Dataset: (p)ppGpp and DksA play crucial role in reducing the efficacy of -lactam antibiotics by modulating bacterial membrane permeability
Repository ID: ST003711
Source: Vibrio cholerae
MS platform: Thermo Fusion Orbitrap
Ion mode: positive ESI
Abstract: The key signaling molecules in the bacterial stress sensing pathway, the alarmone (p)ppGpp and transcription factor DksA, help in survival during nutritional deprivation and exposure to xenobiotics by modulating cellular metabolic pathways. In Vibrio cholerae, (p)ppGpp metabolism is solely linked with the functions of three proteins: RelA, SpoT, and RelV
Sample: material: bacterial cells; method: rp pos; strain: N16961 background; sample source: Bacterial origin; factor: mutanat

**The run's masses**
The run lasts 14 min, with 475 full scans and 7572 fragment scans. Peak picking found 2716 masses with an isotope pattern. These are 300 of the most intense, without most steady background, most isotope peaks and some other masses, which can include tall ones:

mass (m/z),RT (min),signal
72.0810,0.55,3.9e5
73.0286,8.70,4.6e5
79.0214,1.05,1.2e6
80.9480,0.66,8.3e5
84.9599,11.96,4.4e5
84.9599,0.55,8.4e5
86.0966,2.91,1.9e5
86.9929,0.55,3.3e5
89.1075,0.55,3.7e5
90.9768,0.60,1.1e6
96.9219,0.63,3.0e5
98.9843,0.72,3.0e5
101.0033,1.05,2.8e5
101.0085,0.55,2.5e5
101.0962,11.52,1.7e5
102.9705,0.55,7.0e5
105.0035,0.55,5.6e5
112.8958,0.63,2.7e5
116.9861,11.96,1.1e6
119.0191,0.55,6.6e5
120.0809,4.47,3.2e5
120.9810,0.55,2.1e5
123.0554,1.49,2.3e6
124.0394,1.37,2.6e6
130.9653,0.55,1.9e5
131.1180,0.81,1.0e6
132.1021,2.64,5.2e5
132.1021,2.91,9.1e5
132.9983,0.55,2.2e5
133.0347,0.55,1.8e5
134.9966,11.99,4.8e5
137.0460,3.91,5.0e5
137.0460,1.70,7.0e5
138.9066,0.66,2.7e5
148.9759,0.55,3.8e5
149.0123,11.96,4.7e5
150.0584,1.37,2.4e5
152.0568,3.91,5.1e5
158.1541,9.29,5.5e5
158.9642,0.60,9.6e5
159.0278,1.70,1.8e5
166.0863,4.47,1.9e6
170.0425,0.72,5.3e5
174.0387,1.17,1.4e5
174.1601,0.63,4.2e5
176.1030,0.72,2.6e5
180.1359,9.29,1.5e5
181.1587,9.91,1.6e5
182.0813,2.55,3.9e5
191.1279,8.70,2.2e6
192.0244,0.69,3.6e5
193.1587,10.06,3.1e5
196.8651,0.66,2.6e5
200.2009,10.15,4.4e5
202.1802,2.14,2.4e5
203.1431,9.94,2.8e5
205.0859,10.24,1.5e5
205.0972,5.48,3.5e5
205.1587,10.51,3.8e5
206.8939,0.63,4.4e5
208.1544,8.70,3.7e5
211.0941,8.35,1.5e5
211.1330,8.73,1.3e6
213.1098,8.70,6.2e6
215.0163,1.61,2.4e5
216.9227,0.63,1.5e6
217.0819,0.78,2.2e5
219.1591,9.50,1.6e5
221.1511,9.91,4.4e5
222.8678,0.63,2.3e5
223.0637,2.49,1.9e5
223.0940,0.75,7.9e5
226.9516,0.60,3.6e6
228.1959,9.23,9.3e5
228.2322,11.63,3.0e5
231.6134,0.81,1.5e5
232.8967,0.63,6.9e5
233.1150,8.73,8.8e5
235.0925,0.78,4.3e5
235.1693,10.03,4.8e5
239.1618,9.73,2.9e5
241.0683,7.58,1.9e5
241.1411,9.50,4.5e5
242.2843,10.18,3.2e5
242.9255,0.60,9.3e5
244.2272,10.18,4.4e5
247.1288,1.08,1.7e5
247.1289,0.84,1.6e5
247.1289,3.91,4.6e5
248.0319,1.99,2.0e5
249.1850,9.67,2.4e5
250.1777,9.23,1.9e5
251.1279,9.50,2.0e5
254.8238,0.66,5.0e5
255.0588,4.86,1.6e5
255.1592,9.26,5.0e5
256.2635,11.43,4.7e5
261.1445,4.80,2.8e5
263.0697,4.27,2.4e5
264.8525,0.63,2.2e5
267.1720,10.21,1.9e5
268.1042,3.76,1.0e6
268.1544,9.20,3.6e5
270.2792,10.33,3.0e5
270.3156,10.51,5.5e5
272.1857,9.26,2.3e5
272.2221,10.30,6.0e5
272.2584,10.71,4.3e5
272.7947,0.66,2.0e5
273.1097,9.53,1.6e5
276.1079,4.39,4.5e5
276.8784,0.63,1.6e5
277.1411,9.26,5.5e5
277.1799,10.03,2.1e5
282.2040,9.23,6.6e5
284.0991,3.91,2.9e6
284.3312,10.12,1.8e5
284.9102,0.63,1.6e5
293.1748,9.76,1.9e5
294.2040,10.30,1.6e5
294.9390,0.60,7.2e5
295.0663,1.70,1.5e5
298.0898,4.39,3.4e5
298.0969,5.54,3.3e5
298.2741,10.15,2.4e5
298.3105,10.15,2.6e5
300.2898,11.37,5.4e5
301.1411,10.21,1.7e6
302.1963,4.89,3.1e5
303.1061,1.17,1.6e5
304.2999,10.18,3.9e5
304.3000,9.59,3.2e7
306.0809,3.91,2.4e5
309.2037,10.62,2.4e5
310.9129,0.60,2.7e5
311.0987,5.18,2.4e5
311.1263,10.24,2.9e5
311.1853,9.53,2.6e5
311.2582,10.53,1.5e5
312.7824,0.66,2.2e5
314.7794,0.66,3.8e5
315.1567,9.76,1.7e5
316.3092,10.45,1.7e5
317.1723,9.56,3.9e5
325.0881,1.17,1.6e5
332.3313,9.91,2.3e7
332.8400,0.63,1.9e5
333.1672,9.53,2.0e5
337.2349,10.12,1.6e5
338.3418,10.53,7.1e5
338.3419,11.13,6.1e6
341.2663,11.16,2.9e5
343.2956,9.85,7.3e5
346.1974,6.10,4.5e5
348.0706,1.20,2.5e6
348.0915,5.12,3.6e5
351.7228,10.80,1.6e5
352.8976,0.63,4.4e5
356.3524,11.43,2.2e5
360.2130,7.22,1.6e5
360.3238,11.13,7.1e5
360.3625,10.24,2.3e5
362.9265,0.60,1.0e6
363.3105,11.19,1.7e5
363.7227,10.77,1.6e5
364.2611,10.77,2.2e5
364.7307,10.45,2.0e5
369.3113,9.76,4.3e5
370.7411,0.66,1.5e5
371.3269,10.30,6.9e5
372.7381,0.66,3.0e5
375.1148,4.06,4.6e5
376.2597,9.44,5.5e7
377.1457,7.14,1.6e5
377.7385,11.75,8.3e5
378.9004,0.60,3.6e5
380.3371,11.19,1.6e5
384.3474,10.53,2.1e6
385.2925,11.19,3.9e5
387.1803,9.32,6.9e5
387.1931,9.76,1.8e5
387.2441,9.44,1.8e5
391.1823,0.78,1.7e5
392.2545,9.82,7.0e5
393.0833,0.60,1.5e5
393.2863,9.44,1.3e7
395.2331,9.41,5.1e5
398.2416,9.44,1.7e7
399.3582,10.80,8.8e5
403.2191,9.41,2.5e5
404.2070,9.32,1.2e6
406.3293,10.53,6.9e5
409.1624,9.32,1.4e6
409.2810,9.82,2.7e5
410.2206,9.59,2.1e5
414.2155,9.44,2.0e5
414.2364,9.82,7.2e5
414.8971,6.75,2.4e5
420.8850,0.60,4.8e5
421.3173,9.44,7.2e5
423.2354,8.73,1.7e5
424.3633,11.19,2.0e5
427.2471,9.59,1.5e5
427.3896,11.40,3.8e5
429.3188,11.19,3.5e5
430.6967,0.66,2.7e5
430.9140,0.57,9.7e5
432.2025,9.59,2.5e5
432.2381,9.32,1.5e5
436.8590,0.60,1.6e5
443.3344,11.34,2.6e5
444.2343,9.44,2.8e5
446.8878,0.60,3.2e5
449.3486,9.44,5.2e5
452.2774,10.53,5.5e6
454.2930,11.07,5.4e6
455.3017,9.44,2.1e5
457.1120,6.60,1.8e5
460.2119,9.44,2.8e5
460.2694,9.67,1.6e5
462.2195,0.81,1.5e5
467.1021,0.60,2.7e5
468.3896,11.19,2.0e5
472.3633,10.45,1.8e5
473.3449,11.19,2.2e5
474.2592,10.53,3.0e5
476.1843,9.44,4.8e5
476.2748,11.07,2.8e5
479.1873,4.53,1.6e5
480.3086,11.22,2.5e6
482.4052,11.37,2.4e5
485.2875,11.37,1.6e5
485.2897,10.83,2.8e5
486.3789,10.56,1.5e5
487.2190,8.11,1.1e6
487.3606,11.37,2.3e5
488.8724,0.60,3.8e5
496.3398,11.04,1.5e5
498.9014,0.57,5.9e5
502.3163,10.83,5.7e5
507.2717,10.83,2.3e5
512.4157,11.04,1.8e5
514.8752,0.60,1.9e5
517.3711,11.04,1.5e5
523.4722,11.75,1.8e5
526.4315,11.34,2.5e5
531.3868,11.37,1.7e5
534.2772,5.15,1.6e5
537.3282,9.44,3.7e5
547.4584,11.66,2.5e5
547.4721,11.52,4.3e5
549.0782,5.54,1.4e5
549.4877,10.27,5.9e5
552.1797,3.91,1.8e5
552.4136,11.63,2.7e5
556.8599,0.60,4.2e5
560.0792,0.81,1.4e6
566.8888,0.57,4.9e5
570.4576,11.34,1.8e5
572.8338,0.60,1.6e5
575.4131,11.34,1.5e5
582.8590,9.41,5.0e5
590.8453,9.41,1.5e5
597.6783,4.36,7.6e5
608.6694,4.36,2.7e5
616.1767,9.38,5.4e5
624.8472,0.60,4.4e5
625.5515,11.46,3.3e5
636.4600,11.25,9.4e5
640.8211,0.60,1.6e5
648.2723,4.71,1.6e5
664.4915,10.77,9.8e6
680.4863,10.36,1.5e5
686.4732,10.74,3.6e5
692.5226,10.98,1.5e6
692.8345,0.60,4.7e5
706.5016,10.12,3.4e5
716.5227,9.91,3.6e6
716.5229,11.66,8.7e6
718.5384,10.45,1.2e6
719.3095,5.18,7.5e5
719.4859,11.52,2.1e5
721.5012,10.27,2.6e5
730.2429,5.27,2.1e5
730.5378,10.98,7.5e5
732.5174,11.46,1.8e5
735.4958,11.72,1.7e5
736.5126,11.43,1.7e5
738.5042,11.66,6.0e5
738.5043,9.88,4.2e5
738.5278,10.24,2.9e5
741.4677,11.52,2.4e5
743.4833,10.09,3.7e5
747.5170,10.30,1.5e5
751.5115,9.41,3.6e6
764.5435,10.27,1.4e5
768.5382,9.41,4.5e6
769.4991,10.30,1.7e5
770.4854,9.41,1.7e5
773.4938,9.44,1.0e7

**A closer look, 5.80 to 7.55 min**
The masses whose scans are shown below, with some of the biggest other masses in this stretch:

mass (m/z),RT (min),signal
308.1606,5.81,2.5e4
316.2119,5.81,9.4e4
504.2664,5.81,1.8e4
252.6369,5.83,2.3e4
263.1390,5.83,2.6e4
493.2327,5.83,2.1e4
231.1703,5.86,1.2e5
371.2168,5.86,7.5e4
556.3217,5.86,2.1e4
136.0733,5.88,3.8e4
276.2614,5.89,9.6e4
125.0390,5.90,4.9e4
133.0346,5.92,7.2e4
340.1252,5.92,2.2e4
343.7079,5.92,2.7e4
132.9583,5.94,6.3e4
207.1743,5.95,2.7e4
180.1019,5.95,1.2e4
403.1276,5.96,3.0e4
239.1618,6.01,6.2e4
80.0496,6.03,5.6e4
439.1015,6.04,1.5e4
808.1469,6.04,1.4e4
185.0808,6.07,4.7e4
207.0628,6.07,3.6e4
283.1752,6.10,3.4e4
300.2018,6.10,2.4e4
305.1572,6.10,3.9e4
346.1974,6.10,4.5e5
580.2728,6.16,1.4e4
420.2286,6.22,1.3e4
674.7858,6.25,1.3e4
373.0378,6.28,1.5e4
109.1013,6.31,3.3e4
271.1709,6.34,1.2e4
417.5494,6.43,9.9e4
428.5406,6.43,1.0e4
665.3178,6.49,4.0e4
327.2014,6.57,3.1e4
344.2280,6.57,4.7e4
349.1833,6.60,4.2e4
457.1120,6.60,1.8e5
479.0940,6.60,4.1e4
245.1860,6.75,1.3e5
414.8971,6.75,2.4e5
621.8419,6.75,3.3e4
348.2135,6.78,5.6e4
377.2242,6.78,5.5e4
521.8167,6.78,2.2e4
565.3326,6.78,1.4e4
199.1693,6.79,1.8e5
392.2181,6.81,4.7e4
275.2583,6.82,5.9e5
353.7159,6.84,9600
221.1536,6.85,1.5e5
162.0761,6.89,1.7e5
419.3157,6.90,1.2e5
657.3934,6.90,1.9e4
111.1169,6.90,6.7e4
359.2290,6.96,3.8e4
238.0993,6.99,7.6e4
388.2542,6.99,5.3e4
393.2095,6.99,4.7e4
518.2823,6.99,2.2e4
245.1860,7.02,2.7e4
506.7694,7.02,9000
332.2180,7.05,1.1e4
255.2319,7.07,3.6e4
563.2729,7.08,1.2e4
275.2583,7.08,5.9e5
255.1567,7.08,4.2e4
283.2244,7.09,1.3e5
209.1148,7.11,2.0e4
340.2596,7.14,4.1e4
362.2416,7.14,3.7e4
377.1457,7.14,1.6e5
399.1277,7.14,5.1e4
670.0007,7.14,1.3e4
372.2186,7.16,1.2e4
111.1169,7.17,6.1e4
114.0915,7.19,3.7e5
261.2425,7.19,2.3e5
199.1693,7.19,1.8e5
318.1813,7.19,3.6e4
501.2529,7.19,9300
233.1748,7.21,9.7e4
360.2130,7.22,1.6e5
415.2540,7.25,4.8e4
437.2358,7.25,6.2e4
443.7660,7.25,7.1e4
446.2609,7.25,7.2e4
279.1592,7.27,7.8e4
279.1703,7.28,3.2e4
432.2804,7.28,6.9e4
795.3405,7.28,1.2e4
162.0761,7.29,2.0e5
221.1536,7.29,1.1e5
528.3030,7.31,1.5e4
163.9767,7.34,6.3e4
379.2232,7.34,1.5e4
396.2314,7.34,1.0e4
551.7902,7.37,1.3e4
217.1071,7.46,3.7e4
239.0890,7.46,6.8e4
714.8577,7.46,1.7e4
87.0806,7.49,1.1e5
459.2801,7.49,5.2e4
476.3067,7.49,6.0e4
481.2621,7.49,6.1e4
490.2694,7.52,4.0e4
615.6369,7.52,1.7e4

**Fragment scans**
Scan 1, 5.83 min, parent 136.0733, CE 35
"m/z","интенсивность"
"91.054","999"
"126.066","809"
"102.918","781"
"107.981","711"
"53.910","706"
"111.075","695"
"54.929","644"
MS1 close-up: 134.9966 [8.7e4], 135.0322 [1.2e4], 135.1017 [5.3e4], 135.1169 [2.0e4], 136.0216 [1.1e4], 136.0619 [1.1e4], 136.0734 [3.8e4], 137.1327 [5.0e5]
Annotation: The ion is C6H11NNaO+. Another ion of the same compound would help confirm this. Some main peaks are unassigned, so the spectrum may be mixed.

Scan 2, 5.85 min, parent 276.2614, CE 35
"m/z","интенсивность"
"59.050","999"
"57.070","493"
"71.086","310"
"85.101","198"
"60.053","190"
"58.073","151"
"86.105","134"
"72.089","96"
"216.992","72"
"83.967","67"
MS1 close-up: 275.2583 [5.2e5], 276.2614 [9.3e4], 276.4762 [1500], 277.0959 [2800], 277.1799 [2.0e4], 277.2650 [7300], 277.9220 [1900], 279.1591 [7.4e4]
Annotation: Ion C16H35O3+, likely [M+H]+ of C16H34O3; structure open. The selected precursor is its M+1 isotope peak. Estimated probability 0.92.

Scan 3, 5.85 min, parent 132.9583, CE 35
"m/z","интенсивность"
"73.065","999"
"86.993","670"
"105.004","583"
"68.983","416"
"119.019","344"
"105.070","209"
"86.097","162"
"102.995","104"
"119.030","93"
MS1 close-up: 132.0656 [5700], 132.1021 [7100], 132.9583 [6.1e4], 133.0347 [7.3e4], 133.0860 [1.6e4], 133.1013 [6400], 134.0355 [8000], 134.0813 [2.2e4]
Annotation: Unknown. The spectrum may be mixed.

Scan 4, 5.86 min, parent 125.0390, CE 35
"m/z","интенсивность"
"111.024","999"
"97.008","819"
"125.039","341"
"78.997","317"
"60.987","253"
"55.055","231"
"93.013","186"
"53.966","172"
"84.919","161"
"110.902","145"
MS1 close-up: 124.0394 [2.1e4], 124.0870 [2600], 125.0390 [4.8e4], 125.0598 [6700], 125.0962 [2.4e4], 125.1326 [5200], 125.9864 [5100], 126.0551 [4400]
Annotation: Probably not a sample metabolite as such: aluminium adduct ion, AlC2H10O4+. Estimated probability 0.86.

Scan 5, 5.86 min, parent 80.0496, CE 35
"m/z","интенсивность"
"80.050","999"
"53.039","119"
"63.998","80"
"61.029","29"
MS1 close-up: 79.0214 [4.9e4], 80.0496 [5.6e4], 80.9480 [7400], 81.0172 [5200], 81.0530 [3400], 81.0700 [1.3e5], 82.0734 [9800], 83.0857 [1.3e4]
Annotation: Losses from the precursor: HCN to 53.039. The ion is C5H6N+. A better scan would help confirm this. Estimated probability 0.94.

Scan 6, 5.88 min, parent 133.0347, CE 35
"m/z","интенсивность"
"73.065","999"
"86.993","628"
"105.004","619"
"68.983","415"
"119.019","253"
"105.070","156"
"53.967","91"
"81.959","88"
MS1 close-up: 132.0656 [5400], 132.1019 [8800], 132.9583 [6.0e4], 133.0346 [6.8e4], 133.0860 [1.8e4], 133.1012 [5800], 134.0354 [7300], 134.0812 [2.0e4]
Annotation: Probably not a sample metabolite as such: magnesium adduct ion, MgC3H9O4+. Estimated probability 0.97. The spectrum may be mixed.

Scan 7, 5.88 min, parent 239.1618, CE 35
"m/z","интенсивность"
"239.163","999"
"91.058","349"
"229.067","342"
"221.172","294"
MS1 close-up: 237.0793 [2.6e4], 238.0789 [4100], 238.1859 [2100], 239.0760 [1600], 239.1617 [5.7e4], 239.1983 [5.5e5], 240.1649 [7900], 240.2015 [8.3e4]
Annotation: Reads as siloxane background ion. A better scan would help confirm this. Estimated probability 0.93. The spectrum may be mixed.

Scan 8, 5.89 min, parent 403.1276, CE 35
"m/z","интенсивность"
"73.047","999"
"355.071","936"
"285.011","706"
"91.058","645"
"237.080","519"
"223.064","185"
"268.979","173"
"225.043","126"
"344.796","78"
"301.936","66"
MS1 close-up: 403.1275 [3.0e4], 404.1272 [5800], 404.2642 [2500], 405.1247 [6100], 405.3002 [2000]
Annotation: Reads as siloxane background ion. Estimated probability 0.95.

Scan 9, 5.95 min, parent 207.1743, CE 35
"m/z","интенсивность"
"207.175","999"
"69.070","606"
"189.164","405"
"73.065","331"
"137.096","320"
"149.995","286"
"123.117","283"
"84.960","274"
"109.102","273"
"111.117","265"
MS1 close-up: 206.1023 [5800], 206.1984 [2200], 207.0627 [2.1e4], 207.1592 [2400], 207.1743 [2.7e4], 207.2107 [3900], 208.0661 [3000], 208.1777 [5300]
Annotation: Losses from the precursor: H2O to 189.164. Fragments: 189.164 C14H21+, 73.065 C4H9O+, 69.070 C5H9+. Ion C14H23O+, likely [M+H]+ of C14H22O; structure open. Estimated probability 0.82. The spectrum may be mixed.

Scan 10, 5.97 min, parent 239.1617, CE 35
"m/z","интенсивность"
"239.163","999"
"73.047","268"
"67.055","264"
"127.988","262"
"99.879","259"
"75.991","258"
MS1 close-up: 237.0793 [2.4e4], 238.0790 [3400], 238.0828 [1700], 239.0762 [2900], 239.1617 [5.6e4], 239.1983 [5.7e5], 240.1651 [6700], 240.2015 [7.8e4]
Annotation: Reads as siloxane background ion. A better scan would help confirm this. Estimated probability 0.93. The spectrum may be mixed.

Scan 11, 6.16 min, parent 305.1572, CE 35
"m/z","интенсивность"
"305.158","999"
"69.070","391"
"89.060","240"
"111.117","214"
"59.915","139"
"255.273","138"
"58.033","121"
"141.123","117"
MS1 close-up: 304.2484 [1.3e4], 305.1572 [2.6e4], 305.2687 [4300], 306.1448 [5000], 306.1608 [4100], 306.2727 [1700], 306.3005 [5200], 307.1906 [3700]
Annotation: Likely Hexaethylene glycol, OCCOCCOCCOCCOCCOCCO (C12H26O7, [M+Na]+). Another ion of the same compound would help confirm this. Estimated probability 0.85.

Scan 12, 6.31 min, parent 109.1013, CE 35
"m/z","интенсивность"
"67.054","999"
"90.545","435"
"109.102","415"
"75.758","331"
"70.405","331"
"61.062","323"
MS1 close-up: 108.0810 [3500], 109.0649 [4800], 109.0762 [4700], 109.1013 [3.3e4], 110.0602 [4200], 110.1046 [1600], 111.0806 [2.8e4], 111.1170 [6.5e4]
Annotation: Losses from the precursor: C3H6 to 67.054. The ion is C8H13+. A better scan would help confirm this. Some main peaks are unassigned, so the spectrum may be mixed.

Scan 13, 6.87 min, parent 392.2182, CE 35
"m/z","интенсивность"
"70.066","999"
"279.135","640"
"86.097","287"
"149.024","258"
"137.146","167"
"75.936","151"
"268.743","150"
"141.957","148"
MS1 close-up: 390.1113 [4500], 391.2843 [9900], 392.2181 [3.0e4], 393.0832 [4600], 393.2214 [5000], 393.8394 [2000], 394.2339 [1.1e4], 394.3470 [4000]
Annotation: Fragments: 279.135 C14H19N2O4+, 86.097 C5H12N+, 70.066 C4H8N+. Ion C20H30N3O5+, likely [M+H]+ of C20H29N3O5; structure open. Estimated probability 0.87.
Ranked candidates for C20H29N3O5 [M+H]+:
- 6% Ile-Pro-Tyr, CCC(C)C(N)C(=O)N1CCCC1C(=O)NC(Cc1ccc(O)cc1)C(=O)O
- 6% Leu-Pro-Tyr, CC(C)CC(N)C(=O)N1CCCC1C(=O)NC(Cc1ccc(O)cc1)C(=O)O
- 88% not listed

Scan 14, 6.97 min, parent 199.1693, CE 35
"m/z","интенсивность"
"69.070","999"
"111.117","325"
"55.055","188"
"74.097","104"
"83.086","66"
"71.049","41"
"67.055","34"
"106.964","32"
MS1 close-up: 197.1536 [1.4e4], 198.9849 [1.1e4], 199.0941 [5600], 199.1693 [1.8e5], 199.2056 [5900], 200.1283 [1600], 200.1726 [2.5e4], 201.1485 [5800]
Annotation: Peaks explained: 111.117 C8H15+, 83.086 C6H11+, 69.070 C5H9+, 55.055 C4H7+. The ion is C12H23O2+. Estimated probability 1.00.

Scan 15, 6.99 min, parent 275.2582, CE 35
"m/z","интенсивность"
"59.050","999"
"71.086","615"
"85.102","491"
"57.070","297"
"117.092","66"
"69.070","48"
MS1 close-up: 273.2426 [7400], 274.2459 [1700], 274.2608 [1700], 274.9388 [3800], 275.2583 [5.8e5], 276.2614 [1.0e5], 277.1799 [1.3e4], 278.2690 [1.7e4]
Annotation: Fragment formulas: 71.086 C5H11+, 59.050 C3H7O+. Ion C16H35O3+, likely [M+H]+ of C16H34O3; structure open. Estimated probability 0.99.
Ranked candidates for C16H34O3 [M+H]+:
- 11% 1-(1-decoxypropan-2-yloxy)propan-2-ol, CCCCCCCCCCOCC(C)OCC(C)O
- 8% CC(C)CCCC(C)CCOCC(C)OCC(C)O (in silico)
- 81% not listed

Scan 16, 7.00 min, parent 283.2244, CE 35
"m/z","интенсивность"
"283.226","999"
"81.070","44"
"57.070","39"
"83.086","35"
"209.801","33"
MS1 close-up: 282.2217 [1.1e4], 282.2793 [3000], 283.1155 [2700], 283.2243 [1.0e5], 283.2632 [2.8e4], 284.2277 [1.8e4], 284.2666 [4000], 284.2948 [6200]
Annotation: Ion C15H32NaO3+, likely [M+Na]+ of C15H32O3; structure open. Another ion of the same compound would help confirm this. Estimated probability 0.90.

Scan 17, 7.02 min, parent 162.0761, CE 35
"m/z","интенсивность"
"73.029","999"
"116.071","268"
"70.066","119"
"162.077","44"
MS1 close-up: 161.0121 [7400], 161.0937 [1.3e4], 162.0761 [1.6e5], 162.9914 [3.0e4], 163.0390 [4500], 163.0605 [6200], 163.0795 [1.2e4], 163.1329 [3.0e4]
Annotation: Fragments: 116.071 C5H10NO2+, 73.029 C3H5O2+, 70.066 C4H8N+. The ion is C6H12NO4+. Estimated probability 0.99.

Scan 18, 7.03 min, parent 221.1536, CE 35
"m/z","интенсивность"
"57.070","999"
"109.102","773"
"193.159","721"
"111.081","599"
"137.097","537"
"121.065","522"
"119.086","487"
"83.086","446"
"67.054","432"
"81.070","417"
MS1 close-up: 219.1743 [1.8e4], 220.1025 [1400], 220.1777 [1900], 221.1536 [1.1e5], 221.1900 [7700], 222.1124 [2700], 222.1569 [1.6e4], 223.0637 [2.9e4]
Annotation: Fragments: 109.102 C8H13+, 57.070 C4H9+. The ion is C14H21O2+. Estimated probability 1.00.

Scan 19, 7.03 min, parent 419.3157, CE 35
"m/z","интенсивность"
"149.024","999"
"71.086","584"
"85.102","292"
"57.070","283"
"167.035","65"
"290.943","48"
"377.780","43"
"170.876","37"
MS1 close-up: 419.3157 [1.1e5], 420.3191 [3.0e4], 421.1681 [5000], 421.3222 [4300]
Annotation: Fragments: 149.024 C8H5O3+, 85.102 C6H13+, 71.086 C5H11+, 57.070 C4H9+. Level 4: C26H42O4 | [M+H]+.

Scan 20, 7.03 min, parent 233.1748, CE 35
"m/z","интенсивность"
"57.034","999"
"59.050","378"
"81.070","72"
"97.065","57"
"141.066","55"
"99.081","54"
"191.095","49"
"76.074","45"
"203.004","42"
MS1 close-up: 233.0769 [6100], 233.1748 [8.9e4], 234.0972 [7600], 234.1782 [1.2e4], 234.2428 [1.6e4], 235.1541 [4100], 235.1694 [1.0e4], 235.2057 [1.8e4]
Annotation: Assigned product ions: 99.081 C6H11O+, 97.065 C6H9O+, 81.070 C6H9+, 59.050 C3H7O+, 57.034 C3H5O+. The ion is C12H25O4+. Estimated probability 0.98.
Ranked candidates:
- 5% C=CCOCC(C)OCC(C)OCC(C)O as [M+H]+
- 5% Tetrapropylene glycol, CC(O)COC(C)COC(C)COC(C)CO as [M+H-H2O]+
- 90% not listed

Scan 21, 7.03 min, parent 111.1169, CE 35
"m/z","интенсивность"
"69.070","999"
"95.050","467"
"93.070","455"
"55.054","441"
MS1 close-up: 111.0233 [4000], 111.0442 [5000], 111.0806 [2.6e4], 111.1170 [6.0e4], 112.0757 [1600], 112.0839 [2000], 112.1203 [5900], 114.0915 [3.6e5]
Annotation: Assigned product ions: 69.070 C5H9+, 55.054 C4H7+. The ion is C8H15+. Estimated probability 1.00.

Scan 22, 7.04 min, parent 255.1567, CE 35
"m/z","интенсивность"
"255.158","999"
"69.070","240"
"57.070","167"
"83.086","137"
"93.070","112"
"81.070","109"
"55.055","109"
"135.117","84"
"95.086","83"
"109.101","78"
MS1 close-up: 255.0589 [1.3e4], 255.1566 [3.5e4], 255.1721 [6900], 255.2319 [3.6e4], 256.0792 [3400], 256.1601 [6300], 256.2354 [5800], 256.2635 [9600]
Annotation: The ion is C12H24NaO4+. Another ion of the same compound would help confirm this. Estimated probability 0.96.

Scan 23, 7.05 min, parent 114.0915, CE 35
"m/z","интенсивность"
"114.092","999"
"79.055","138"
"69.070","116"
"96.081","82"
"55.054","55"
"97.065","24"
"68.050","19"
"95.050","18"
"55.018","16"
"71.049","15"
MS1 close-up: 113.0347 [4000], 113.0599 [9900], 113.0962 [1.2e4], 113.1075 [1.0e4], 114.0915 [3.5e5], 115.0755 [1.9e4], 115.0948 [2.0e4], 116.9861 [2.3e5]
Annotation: Assigned product ions: 97.065 C6H9O+, 96.081 C6H10N+, 79.055 C6H7+, 69.070 C5H9+, 68.050 C4H6N+, 55.054 C4H7+. The ion is C6H12NO+. Estimated probability 1.00.

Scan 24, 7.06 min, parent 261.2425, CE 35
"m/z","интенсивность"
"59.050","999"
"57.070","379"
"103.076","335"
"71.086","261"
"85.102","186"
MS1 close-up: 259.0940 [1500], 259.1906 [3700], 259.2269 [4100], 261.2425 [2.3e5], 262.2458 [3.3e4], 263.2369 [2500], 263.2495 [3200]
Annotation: Assigned product ions: 103.076 C5H11O2+, 85.102 C6H13+, 71.086 C5H11+, 59.050 C3H7O+, 57.070 C4H9+. Ion C15H33O3+, likely [M+H]+ of C15H32O3; structure open. Estimated probability 0.97.
Ranked candidates for C15H32O3 [M+H]+:
- 45% 1-[2-(2-methoxyethoxy)ethoxy]decane, CCCCCCCCCCOCCOCCOC
- 55% not listed

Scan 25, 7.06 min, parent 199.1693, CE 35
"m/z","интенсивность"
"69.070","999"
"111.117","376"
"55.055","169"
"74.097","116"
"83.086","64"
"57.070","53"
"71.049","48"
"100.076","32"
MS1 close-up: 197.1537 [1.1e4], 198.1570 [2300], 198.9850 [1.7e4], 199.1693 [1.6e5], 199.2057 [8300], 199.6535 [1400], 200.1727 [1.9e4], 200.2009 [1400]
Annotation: Fragment formulas: 111.117 C8H15+, 69.070 C5H9+, 55.055 C4H7+. The ion is C12H23O2+. Estimated probability 1.00.

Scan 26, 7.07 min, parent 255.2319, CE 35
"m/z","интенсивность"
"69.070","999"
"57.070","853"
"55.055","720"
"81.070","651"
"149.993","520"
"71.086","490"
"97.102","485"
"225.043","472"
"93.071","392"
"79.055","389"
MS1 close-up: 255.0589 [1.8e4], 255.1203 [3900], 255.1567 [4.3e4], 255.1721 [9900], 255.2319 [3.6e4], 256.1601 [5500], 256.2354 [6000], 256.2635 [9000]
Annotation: Peaks explained: 81.070 C6H9+, 69.070 C5H9+, 57.070 C4H9+, 55.055 C4H7+. The ion is C16H31O2+. Estimated probability 0.99.
Ranked candidates for C16H30O2 [M+H]+:
- 8% 1-hydroxyhexadec-11-en-2-one, CCCCC=CCCCCCCCCC(=O)CO
- 4% 9E-Tetradecenyl acetate, CCCCC=CCCCCCCCCOC(C)=O
- 88% not listed

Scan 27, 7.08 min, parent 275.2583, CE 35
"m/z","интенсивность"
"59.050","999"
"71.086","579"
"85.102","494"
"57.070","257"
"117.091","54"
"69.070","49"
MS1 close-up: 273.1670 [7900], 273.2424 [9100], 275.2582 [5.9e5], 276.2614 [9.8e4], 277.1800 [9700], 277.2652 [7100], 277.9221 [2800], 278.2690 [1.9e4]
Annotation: Assigned product ions: 117.091 C6H13O2+, 85.102 C6H13+, 71.086 C5H11+, 69.070 C5H9+, 59.050 C3H7O+, 57.070 C4H9+. Ion C16H35O3+, likely [M+H]+ of C16H34O3; structure open. Estimated probability 0.99.
Ranked candidates for C16H34O3 [M+H]+:
- 11% 1-(1-decoxypropan-2-yloxy)propan-2-ol, CCCCCCCCCCOCC(C)OCC(C)O
- 8% CC(C)CCCC(C)CCOCC(C)OCC(C)O (in silico)
- 81% not listed

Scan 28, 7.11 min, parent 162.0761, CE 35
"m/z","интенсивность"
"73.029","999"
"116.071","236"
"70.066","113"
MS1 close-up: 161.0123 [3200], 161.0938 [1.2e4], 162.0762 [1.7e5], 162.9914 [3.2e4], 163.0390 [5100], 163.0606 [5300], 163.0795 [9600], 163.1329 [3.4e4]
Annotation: Fragment formulas: 116.071 C5H10NO2+, 73.029 C3H5O2+. The ion is C6H12NO4+. Estimated probability 0.99.

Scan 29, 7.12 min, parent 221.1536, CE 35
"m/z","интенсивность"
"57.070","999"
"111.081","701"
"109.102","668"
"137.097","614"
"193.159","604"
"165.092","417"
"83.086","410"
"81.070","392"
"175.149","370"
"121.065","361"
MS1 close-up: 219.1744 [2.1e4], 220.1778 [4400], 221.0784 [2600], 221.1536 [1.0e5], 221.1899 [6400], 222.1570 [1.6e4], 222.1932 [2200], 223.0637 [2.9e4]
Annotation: Assigned product ions: 193.159 C13H21O+, 165.092 C10H13O2+, 137.097 C9H13O+, 111.081 C7H11O+, 109.102 C8H13+, 57.070 C4H9+. The ion is C14H21O2+. Estimated probability 1.00.

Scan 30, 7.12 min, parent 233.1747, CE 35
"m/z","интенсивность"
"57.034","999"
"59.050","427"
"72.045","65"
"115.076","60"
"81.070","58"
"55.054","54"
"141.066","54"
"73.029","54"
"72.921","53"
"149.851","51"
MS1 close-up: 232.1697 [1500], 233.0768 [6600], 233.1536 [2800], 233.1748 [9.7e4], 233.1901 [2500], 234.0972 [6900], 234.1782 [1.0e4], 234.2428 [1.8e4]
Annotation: The ion is C12H25O4+. Estimated probability 0.98.
Ranked candidates:
- 5% C=CCOCC(C)OCC(C)OCC(C)O as [M+H]+
- 5% Tetrapropylene glycol, CC(O)COC(C)COC(C)COC(C)CO as [M+H-H2O]+
- 90% not listed

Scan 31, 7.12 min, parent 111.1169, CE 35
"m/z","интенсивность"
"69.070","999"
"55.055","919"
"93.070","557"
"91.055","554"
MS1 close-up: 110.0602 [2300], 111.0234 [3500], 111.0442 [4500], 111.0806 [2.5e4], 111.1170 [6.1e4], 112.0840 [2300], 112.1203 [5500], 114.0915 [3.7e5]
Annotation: Assigned product ions: 69.070 C5H9+, 55.055 C4H7+. The ion is C8H15+. Estimated probability 1.00.

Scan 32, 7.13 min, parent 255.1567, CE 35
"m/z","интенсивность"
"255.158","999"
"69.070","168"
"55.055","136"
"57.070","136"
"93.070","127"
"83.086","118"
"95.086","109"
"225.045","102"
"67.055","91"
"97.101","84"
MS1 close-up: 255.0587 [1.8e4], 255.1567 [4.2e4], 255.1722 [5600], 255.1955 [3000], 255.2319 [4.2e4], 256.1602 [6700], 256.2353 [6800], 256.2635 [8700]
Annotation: The ion is C12H24NaO4+. Another ion of the same compound would help confirm this. Estimated probability 0.96.

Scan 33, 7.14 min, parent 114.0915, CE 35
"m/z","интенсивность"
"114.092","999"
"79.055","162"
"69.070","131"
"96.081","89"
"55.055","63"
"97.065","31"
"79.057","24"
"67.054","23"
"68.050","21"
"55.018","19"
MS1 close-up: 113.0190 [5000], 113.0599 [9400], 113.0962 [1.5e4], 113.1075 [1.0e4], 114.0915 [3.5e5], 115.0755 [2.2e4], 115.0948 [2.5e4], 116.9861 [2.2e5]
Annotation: Assigned ions: 97.065 C6H9O+, 96.081 C6H10N+, 79.055 C6H7+, 69.070 C5H9+, 67.054 C5H7+, 55.055 C4H7+. The ion is C6H12NO+. Estimated probability 1.00.

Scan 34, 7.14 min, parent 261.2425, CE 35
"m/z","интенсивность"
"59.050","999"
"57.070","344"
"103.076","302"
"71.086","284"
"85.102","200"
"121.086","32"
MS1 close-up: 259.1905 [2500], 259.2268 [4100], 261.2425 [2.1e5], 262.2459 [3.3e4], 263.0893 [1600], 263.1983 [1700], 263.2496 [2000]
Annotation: Fragments: 103.076 C5H11O2+, 71.086 C5H11+, 59.050 C3H7O+, 57.070 C4H9+. Ion C15H33O3+, likely [M+H]+ of C15H32O3; structure open. Estimated probability 0.97. Class: Organooxygen compounds.
Ranked candidates for C15H32O3 [M+H]+:
- 45% 1-[2-(2-methoxyethoxy)ethoxy]decane, CCCCCCCCCCOCCOCCOC
- 55% not listed

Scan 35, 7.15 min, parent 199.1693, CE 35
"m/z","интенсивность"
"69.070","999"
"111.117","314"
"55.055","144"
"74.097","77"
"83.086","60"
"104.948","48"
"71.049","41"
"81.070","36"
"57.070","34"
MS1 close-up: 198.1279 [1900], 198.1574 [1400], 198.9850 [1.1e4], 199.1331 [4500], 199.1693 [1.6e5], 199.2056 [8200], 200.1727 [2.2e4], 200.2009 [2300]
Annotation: Fragments: 111.117 C8H15+, 69.070 C5H9+. The ion is C12H23O2+. Estimated probability 1.00.

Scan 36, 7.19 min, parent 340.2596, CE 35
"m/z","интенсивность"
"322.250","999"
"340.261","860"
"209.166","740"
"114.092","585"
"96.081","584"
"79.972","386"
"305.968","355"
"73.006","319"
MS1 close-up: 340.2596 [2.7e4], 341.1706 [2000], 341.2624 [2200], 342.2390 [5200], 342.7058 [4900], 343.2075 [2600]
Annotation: Losses from the precursor: H2O to 322.250. Fragments: 322.250 C18H32N3O2+, 209.166 C12H21N2O+. Likely O=C1CCCCCNC(=O)CCCCCNC(=O)CCCCCN1 (C18H33N3O3, [M+H]+). Estimated probability 0.71.
Ranked candidates for C18H33N3O3 [M+H]+:
- 71% O=C1CCCCCNC(=O)CCCCCNC(=O)CCCCCN1
- 29% not listed

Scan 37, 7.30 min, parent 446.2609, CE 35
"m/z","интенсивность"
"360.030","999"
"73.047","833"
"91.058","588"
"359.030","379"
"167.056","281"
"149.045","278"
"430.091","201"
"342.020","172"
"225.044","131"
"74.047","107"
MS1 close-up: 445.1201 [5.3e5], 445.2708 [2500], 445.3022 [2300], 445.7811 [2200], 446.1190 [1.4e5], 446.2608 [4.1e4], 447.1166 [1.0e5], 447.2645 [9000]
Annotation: Ion formula probably C19H36N5O7+. The call may need more than this one scan. Some main peaks are unassigned, so the spectrum may be mixed. The spectrum may be mixed.

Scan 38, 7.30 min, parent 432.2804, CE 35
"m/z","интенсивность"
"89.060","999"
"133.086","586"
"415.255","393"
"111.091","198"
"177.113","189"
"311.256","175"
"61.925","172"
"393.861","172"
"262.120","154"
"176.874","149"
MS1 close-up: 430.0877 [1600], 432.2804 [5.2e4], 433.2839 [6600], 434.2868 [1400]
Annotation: Losses from the precursor: NH3 to 415.255. Fragments: 133.086 C6H13O3+, 89.060 C4H9O2+. Likely Nonaethylene glycol, OCCOCCOCCOCCOCCOCCOCCOCCOCCO (C18H38O10, [M+NH4]+). Estimated probability 0.83.
Ranked candidates for C18H38O10 [M+NH4]+:
- 83% Nonaethylene glycol, OCCOCCOCCOCCOCCOCCOCCOCCOCCO
- 17% not listed

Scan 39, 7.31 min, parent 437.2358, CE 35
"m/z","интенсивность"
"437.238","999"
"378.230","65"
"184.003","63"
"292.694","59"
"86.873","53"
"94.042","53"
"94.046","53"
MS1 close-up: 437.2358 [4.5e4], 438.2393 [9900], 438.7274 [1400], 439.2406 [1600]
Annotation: Appears at about the same time as scan 38, and the two masses fit one molecule, C18H38O10, as [M+NH4]+ there and [M+Na]+ here. So this ion is probably C18H38NaO10+.

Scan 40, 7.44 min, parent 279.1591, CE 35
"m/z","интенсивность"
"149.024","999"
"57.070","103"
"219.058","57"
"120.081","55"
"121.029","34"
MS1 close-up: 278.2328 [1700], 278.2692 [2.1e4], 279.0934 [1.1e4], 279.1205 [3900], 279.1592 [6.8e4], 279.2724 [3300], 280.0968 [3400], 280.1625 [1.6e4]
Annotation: Fragments: 149.024 C8H5O3+, 57.070 C4H9+. Likely Dibutyl phthalate, CCCCOC(=O)c1ccccc1C(=O)OCCCC or a close isomer (C16H22O4, [M+H]+). Estimated probability 0.82.

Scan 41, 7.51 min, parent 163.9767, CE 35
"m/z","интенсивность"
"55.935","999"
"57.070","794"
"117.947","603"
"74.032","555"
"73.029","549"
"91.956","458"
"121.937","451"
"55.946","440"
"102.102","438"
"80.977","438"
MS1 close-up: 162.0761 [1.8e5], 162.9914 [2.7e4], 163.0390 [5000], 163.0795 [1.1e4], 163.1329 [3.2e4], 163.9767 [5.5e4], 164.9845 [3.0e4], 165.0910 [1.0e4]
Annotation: Probably not a sample metabolite as such: iron adduct ion, FeC3H8O4+. Estimated probability 0.85.

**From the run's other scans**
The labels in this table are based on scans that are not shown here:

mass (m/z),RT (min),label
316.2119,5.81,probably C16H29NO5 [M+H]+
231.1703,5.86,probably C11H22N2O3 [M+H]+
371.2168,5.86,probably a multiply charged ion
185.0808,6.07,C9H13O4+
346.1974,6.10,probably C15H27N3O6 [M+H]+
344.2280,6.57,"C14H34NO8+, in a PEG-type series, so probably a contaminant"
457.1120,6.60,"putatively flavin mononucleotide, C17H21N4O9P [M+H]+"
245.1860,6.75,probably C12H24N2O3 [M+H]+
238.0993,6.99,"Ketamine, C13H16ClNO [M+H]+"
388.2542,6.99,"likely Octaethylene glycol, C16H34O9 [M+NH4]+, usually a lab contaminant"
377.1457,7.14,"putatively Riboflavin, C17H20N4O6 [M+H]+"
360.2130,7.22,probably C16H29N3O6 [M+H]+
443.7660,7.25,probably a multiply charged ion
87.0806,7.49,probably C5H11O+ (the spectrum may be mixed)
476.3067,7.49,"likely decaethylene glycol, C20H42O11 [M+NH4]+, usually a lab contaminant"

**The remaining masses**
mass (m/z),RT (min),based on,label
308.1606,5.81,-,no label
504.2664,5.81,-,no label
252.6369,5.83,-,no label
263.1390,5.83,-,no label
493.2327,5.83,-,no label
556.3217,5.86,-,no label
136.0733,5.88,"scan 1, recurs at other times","probably C6H11NNaO+ (the spectrum may be mixed) (perhaps background, or a peak's tail)"
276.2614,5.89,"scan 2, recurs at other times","perhaps an isotope peak of C16H35O3+ (perhaps background, or a peak's tail)"
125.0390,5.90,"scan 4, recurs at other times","probably an aluminium adduct ion (perhaps background, or a peak's tail)"
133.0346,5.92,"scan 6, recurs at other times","probably a magnesium adduct ion (perhaps background, or a peak's tail)"
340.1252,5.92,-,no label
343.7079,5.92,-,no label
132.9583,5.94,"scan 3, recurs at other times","no label (perhaps background, or a peak's tail)"
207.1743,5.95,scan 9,probably C14H22O [M+H]+ (the spectrum may be mixed)
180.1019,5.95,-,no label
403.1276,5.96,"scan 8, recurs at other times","probably a siloxane background ion (perhaps background, or a peak's tail)"
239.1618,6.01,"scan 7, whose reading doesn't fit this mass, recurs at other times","no label (perhaps background, or a peak's tail)"
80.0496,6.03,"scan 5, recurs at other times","probably C5H6N+ (perhaps background, or a peak's tail)"
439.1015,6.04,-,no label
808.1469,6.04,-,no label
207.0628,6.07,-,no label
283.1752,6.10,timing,"probably [M+H]+ of the molecule that gives 305.1572 (likely Hexaethylene glycol), usually a lab contaminant"
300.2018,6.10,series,"likely a PEG-type polymer or detergent, one of a series 44.026 Da apart in neutral mass"
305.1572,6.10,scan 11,"likely Hexaethylene glycol, C12H26O7 [M+Na]+, usually a lab contaminant"
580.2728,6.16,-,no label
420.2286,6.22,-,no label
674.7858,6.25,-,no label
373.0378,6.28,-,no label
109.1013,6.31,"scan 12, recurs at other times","probably C8H13+ (the spectrum may be mixed) (perhaps background, or a peak's tail)"
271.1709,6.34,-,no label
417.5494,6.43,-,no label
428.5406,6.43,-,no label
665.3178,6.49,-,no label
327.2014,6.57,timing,"probably [M+H]+ of the molecule that gives 344.2280 (C14H30O8), in a PEG-type series, so probably a contaminant"
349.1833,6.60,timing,"probably [M+Na]+ of the molecule that gives 344.2280 (C14H30O8), in a PEG-type series, so probably a contaminant"
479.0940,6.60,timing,probably [M+Na]+ of the molecule that gives 457.1120 (putatively flavin mononucleotide)
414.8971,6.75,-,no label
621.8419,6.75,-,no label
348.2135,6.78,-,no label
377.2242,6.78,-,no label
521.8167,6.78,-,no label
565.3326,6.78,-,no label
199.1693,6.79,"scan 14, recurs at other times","C12H23O2+ (perhaps background, or a peak's tail)"
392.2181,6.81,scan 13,probably C20H29N3O5 [M+H]+
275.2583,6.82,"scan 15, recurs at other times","probably C16H34O3 [M+H]+ (perhaps background, or a peak's tail)"
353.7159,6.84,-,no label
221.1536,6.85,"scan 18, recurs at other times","C14H21O2+ (perhaps background, or a peak's tail)"
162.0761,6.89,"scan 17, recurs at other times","C6H12NO4+ (perhaps background, or a peak's tail)"
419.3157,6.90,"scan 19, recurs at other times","probably C26H42O4 [M+H]+ (perhaps background, or a peak's tail)"
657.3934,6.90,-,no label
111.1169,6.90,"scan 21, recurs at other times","C8H15+ (perhaps background, or a peak's tail)"
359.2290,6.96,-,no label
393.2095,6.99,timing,"probably [M+Na]+ of the molecule that gives 388.2542 (likely Octaethylene glycol), usually a lab contaminant"
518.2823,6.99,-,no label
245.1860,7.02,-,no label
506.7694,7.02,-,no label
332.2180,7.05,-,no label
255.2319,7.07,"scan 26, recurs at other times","C16H31O2+ (perhaps background, or a peak's tail)"
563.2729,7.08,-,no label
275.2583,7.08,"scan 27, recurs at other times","probably C16H34O3 [M+H]+ (perhaps background, or a peak's tail)"
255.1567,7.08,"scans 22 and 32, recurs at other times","probably C12H24NaO4+ (perhaps background, or a peak's tail)"
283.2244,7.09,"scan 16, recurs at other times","probably C15H32O3 [M+Na]+ (perhaps background, or a peak's tail)"
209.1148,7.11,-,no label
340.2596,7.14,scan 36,"likely O=C1CCCCCNC(=O)CCCCCNC(=O)CCCCCN1, C18H33N3O3 [M+H]+, usually a lab contaminant"
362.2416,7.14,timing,"probably [M+Na]+ of the molecule that gives 340.2596 (likely O=C1CCCCCNC(=O)CCCCCNC(=O)CCCCCN1), usually a lab contaminant"
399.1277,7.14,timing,probably [M+Na]+ of the molecule that gives 377.1457 (putatively Riboflavin)
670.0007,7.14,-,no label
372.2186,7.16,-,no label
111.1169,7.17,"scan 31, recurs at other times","C8H15+ (perhaps background, or a peak's tail)"
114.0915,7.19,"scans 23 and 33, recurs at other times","C6H12NO+ (perhaps background, or a peak's tail)"
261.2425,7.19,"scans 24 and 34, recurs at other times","probably C15H32O3 [M+H]+ (perhaps background, or a peak's tail)"
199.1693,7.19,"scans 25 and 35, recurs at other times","C12H23O2+ (perhaps background, or a peak's tail)"
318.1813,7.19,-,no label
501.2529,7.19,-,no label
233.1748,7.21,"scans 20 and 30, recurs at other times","C12H25O4+ (perhaps background, or a peak's tail)"
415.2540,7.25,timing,"probably [M+H]+ of the molecule that gives 432.2804 (likely Nonaethylene glycol), usually a lab contaminant"
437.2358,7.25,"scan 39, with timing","probably [M+Na]+ of the molecule that gives 432.2804 (likely Nonaethylene glycol), usually a lab contaminant"
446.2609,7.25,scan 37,tentatively C19H36N5O7+ (the spectrum may be mixed)
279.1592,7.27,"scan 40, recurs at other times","likely Dibutyl phthalate or an isomer, C16H22O4 [M+H]+, usually a lab contaminant (perhaps background, or a peak's tail)"
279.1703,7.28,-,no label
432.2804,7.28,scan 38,"likely Nonaethylene glycol, C18H38O10 [M+NH4]+, usually a lab contaminant"
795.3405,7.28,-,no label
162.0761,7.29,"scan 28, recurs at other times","C6H12NO4+ (perhaps background, or a peak's tail)"
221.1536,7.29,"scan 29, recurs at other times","C14H21O2+ (perhaps background, or a peak's tail)"
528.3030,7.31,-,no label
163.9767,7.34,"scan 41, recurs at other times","probably an iron adduct ion (perhaps background, or a peak's tail)"
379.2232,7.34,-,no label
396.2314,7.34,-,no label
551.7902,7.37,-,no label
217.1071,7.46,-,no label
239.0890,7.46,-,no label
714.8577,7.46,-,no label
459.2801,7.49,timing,"probably [M+H]+ of the molecule that gives 476.3067 (likely decaethylene glycol), usually a lab contaminant"
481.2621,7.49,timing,"probably [M+Na]+ of the molecule that gives 476.3067 (likely decaethylene glycol), usually a lab contaminant"
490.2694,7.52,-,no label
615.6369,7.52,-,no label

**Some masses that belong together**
- At 6.10 min, 2 masses probably come from one molecule, likely Hexaethylene glycol (C12H26O7), usually a lab contaminant: 305.1572 [M+Na]+ and 283.1752 [M+H]+.
- At 6.57 min, 3 masses probably come from one molecule, C14H30O8, in a PEG-type series, so probably a contaminant: 344.2280 [M+NH4]+, 327.2014 [M+H]+ and 349.1833 [M+Na]+.
- At 6.60 min, 2 masses probably come from one molecule, putatively flavin mononucleotide (C17H21N4O9P): 457.1120 [M+H]+ and 479.0940 [M+Na]+.
- At 6.99 min, 2 masses probably come from one molecule, likely Octaethylene glycol (C16H34O9), usually a lab contaminant: 388.2542 [M+NH4]+ and 393.2095 [M+Na]+.
- At 7.14 min, 2 masses probably come from one molecule, likely O=C1CCCCCNC(=O)CCCCCNC(=O)CCCCCN1 (C18H33N3O3), usually a lab contaminant: 340.2596 [M+H]+ and 362.2416 [M+Na]+.
- At 7.14 min, 2 masses probably come from one molecule, putatively Riboflavin (C17H20N4O6): 377.1457 [M+H]+ and 399.1277 [M+Na]+.
- At 7.28 min, 3 masses probably come from one molecule, likely Nonaethylene glycol (C18H38O10), usually a lab contaminant: 432.2804 [M+NH4]+, 415.2540 [M+H]+ and 437.2358 [M+Na]+.
- At 7.49 min, 3 masses probably come from one molecule, likely decaethylene glycol (C20H42O11), usually a lab contaminant: 476.3067 [M+NH4]+, 459.2801 [M+H]+ and 481.2621 [M+Na]+.